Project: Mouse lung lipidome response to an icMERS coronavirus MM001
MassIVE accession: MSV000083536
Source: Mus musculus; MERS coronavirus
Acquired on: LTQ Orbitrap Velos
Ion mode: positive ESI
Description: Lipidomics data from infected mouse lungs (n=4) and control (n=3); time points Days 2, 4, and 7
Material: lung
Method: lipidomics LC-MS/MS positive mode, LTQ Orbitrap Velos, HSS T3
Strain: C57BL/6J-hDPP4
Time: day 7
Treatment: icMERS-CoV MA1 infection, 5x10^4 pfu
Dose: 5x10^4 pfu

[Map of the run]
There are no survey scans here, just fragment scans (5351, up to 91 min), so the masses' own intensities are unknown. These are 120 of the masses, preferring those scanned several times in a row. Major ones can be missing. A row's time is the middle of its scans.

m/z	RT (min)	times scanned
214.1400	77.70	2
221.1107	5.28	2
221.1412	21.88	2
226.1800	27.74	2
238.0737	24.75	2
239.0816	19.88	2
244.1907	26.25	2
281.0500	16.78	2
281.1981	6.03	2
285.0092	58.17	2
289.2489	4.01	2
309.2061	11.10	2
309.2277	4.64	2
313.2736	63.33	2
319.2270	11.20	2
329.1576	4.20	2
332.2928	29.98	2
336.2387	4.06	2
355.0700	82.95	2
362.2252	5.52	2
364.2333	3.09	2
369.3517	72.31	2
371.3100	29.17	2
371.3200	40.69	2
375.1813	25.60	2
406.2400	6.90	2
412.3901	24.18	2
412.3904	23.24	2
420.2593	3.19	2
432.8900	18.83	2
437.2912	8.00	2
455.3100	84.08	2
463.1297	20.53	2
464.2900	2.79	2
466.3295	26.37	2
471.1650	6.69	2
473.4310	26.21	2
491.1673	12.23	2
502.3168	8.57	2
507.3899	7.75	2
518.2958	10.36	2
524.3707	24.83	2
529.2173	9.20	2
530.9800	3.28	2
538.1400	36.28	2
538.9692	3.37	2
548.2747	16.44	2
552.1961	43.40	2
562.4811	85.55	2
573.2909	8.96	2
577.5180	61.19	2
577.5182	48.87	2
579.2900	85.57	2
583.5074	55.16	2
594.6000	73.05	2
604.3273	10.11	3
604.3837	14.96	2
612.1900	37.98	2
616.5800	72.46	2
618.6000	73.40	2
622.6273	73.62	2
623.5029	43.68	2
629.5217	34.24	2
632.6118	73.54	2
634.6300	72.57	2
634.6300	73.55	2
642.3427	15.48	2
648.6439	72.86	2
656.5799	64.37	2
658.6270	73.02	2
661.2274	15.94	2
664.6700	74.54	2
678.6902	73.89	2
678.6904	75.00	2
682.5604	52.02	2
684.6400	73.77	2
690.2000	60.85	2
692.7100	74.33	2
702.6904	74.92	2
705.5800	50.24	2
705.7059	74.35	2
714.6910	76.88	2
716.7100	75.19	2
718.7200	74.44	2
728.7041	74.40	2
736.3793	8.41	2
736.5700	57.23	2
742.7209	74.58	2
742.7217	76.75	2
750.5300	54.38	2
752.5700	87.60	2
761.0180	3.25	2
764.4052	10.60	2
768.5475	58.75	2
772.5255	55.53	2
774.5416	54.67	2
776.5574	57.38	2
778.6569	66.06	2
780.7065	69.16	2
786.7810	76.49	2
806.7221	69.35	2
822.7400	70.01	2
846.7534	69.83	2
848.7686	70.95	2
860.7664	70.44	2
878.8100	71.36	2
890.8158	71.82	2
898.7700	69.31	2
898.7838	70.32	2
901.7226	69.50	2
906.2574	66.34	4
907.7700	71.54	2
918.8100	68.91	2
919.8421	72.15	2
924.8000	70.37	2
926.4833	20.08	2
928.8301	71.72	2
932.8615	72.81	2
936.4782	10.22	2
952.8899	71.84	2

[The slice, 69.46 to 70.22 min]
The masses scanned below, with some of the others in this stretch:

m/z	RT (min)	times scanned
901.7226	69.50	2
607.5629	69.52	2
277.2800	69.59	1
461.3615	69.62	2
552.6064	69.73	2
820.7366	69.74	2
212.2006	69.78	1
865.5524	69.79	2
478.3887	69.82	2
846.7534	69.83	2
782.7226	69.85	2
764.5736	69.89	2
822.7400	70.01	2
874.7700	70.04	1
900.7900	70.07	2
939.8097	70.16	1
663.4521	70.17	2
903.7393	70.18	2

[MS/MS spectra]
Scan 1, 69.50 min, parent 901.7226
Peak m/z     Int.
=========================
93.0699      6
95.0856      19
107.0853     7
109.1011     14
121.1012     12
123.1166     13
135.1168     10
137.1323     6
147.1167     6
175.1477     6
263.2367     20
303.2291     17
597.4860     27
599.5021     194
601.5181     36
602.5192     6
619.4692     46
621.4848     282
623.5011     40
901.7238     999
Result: Best ion formula, uncertain: C57H98NaO6+.
Annotated peaks:
901.7238 = C57H98NaO6+ (precursor)
303.2291 = C18H32NaO2+
263.2367 = C18H31O+
123.1166 = C9H15+
121.1012 = C9H13+
109.1011 = C8H13+
95.0856 = C7H11+

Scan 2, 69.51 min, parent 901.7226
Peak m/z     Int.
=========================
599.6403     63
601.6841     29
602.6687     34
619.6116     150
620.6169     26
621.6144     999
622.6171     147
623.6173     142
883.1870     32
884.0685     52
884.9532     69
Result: Best ion formula, uncertain: C57H98NaO6+.
Annotated peaks:
621.6144 = C41H81O3+

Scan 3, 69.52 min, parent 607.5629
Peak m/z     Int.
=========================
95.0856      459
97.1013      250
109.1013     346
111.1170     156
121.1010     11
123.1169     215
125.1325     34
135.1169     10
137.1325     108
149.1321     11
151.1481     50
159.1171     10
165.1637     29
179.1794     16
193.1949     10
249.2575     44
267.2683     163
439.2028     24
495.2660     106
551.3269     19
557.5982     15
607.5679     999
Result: The ion is C39H75O4+. (p = 1.00).
Annotated peaks:
607.5679 = C39H75O4+ (precursor)
267.2683 = C18H35O+
249.2575 = C18H33+
165.1637 = C12H21+
151.1481 = C11H19+
137.1325 = C10H17+
125.1325 = C9H17+
123.1169 = C9H15+
111.1170 = C8H15+
109.1013 = C8H13+
97.1013 = C7H13+
95.0856 = C7H11+

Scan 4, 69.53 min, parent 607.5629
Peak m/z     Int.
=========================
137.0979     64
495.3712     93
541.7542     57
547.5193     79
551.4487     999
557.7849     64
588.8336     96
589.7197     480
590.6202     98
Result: The ion is C39H75O4+. This scan alone may not settle the call.

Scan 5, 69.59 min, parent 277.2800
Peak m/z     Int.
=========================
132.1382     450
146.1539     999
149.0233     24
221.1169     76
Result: No confident match or formula.

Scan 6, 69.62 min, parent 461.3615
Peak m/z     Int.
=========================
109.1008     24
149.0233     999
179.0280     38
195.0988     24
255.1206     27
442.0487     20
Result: Best ion formula, uncertain: C29H49O4+. (p = 0.74).
Ranked candidates for C29H48O4 [M+H]+:
27% 1-O-decyl 2-O-undecyl benzene-1,2-dicarboxylate, CCCCCCCCCCCOC(=O)c1ccccc1C(=O)OCCCCCCCCCC
6% 1-O-decyl 2-O-(9-methyldecyl) benzene-1,2-dicarboxylate, CCCCCCCCCCOC(=O)c1ccccc1C(=O)OCCCCCCCCC(C)C
4% 1-O-hexadecyl 2-O-(3-methylbutyl) benzene-1,2-dicarboxylate, CCCCCCCCCCCCCCCCOC(=O)c1ccccc1C(=O)OCCC(C)C
4% 2-O-(8-methylnonyl) 1-O-undecyl benzene-1,2-dicarboxylate, CCCCCCCCCCCOC(=O)c1ccccc1C(=O)OCCCCCCCC(C)C
3% 2-O-hexan-3-yl 1-O-pentadecyl benzene-1,2-dicarboxylate, CCCCCCCCCCCCCCCOC(=O)c1ccccc1C(=O)OC(CC)CCC
56% other
Annotated peaks:
149.0233 = C8H5O3+

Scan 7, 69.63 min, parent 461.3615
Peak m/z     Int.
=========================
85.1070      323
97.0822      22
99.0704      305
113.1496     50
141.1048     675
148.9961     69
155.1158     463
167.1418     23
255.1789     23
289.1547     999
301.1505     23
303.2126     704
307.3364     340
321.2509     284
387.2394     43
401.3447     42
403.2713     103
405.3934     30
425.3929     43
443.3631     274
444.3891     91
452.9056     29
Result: Best ion formula, uncertain: C29H49O4+. This scan alone may not settle the call. Some main peaks are unassigned, so the spectrum may be mixed.

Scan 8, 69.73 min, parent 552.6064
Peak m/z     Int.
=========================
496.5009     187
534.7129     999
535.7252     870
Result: Best ion formula, uncertain: C37H78NO+.

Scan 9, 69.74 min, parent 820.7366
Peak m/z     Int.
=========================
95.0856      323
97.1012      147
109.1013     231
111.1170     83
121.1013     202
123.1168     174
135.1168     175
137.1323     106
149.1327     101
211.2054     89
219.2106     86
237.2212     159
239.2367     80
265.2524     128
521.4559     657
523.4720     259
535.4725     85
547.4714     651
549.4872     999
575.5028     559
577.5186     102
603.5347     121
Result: Lipid: TG 48:2 (C51H94O6, [M+NH4]+).
Annotated peaks:
603.5347 = C39H71O4+
577.5186 = C37H69O4+
575.5028 = C37H67O4+
549.4872 = C35H65O4+
547.4714 = C35H63O4+
535.4725 = C34H63O4+
523.4720 = C33H63O4+
521.4559 = C33H61O4+
265.2524 = C18H33O+
239.2367 = C16H31O+
237.2212 = C16H29O+
219.2106 = C16H27+
211.2054 = C14H27O+
149.1327 = C11H17+
137.1323 = C10H17+
135.1168 = C10H15+
123.1168 = C9H15+
121.1013 = C9H13+
111.1170 = C8H15+
109.1013 = C8H13+
97.1012 = C7H13+
95.0856 = C7H11+

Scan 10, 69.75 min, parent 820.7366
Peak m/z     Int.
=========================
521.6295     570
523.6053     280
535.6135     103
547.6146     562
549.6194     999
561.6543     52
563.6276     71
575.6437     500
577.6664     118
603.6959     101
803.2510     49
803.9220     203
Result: The ion is C51H98NO6+. This scan alone may not settle the call.

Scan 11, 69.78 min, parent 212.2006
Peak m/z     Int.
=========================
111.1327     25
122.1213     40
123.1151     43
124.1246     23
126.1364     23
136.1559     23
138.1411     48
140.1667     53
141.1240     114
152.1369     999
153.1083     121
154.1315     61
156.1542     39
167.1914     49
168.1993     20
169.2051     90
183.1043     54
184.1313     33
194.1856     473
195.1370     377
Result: Best ion formula, uncertain: C13H26NO+. Some main peaks are unassigned, so the spectrum may be mixed.

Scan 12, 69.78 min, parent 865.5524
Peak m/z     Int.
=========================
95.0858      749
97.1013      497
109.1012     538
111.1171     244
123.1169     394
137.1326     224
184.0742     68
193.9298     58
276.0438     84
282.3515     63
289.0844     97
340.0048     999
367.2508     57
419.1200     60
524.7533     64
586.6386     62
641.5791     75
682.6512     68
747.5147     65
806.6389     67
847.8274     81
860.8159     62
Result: By mass alone: 137.1326 C10H17+, 123.1169 C9H15+, 111.1171 C8H15+, 109.1012 C8H13+, 97.1013 C7H13+, 95.0858 C7H11+.

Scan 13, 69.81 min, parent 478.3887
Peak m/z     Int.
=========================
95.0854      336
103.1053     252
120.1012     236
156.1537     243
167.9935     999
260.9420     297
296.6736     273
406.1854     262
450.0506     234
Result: By mass alone: 120.1012 C5H14NO2+, 95.0854 C7H11+.

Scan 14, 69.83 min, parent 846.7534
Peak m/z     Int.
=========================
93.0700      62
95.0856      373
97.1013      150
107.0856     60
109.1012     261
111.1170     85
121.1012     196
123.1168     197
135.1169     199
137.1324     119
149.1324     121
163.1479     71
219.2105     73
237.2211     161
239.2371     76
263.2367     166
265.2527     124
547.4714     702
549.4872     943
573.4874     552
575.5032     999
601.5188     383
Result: [M+NH4]+ of TG 50:3, C53H96O6 (rule-based lipid annotation).
Annotated peaks:
601.5188 = C39H69O4+
575.5032 = C37H67O4+
573.4874 = C37H65O4+
549.4872 = C35H65O4+
547.4714 = C35H63O4+
265.2527 = C18H33O+
263.2367 = C18H31O+
239.2371 = C16H31O+
237.2211 = C16H29O+
219.2105 = C16H27+
163.1479 = C12H19+
149.1324 = C11H17+
137.1324 = C10H17+
135.1169 = C10H15+
123.1168 = C9H15+
121.1012 = C9H13+
111.1170 = C8H15+
109.1012 = C8H13+
107.0856 = C8H11+
97.1013 = C7H13+
95.0856 = C7H11+
93.0700 = C7H9+

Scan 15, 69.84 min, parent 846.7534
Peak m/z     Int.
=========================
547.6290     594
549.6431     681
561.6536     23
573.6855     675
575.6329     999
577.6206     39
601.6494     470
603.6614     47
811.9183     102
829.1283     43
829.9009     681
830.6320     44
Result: Best ion formula, uncertain: C53H100NO6+.

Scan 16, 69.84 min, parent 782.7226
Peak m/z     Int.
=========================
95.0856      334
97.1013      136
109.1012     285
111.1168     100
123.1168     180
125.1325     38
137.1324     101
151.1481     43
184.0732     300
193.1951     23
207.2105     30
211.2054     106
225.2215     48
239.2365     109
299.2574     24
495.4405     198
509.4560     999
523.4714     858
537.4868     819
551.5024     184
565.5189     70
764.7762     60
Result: [M+NH4]+ of TG 45:0, C48H92O6 (rule-based lipid annotation).
Annotated peaks:
565.5189 = C36H69O4+
551.5024 = C35H67O4+
537.4868 = C34H65O4+
523.4714 = C33H63O4+
509.4560 = C32H61O4+
495.4405 = C31H59O4+
239.2365 = C16H31O+
225.2215 = C15H29O+
211.2054 = C14H27O+
151.1481 = C11H19+
137.1324 = C10H17+
123.1168 = C9H15+
111.1168 = C8H15+
109.1012 = C8H13+
97.1013 = C7H13+
95.0856 = C7H11+

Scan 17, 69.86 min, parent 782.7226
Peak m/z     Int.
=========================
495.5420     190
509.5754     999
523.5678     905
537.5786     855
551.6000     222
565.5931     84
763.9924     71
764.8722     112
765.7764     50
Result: The ion is C48H96NO6+. This scan alone may not settle the call.

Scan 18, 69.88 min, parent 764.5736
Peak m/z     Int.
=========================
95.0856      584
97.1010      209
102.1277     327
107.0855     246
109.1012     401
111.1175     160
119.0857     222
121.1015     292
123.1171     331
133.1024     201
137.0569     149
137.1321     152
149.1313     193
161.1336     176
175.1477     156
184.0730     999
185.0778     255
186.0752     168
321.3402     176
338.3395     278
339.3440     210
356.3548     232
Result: By mass alone: 137.1321 C10H17+, 123.1171 C9H15+, 121.1015 C9H13+, 119.0857 C9H11+, 111.1175 C8H15+, 109.1012 C8H13+, 107.0855 C8H11+, 102.1277 C6H16N+, 97.1010 C7H13+, 95.0856 C7H11+.

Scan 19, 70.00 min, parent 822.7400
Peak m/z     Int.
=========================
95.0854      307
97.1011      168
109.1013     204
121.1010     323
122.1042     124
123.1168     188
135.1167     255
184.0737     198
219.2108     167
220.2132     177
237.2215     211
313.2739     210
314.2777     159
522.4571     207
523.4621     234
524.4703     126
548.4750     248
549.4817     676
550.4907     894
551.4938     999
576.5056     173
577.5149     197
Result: By mass alone: 135.1167 C10H15+, 123.1168 C9H15+, 121.1010 C9H13+, 109.1013 C8H13+, 97.1011 C7H13+, 95.0854 C7H11+.

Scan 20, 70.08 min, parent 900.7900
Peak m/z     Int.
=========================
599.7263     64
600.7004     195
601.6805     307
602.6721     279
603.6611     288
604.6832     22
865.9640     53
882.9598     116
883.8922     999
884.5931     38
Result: Best ion formula, uncertain: C57H104NO6+. What was isolated is the M+2 isotope of that ion.

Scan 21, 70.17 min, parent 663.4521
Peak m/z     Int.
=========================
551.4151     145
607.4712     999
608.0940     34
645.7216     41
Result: The ion is C42H64O4P+. This scan alone may not settle the call.

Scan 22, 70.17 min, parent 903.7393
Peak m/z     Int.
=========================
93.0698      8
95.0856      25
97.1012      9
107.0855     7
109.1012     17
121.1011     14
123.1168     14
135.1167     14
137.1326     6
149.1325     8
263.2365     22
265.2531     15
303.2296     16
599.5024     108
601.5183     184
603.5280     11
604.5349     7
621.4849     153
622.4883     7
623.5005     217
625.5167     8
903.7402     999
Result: C57H100NaO6+; most likely C57H100O6 as [M+Na]+. No structure assigned. (p = 0.98).
Annotated peaks:
903.7402 = C57H100NaO6+ (precursor)
303.2296 = C18H32NaO2+
265.2531 = C18H33O+
263.2365 = C18H31O+
135.1167 = C10H15+
123.1168 = C9H15+
121.1011 = C9H13+
109.1012 = C8H13+
97.1012 = C7H13+
95.0856 = C7H11+

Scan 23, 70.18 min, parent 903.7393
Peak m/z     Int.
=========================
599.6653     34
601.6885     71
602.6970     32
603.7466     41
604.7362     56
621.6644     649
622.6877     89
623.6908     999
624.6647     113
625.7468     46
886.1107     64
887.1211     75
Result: The ion is C57H100NaO6+. This scan alone may not settle the call.

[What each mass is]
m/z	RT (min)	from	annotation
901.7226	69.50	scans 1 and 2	tentatively C57H98NaO6+
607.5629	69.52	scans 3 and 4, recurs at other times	C39H75O4+ (perhaps background, or a peak's tail)
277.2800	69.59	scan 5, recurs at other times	unassigned (perhaps background, or a peak's tail)
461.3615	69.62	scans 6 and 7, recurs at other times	tentatively C29H49O4+ (perhaps background, or a peak's tail)
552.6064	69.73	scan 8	tentatively C37H78NO+
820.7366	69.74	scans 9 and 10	TG 48:2, C51H94O6 [M+NH4]+
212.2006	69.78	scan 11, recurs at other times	tentatively C13H26NO+ (the spectrum may be mixed) (perhaps background, or a peak's tail)
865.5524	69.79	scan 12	unassigned
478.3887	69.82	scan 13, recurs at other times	unassigned (perhaps background, or a peak's tail)
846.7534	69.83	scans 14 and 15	TG 50:3, C53H96O6 [M+NH4]+
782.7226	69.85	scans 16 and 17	TG 45:0, C48H92O6 [M+NH4]+
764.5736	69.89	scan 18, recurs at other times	unassigned (perhaps background, or a peak's tail)
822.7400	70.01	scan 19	unassigned
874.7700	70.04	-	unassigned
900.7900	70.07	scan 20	perhaps an isotope peak of C57H104NO6+
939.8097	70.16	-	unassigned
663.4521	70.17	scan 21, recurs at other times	probably C42H64O4P+ (perhaps background, or a peak's tail)
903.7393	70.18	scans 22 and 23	probably C57H100O6 [M+Na]+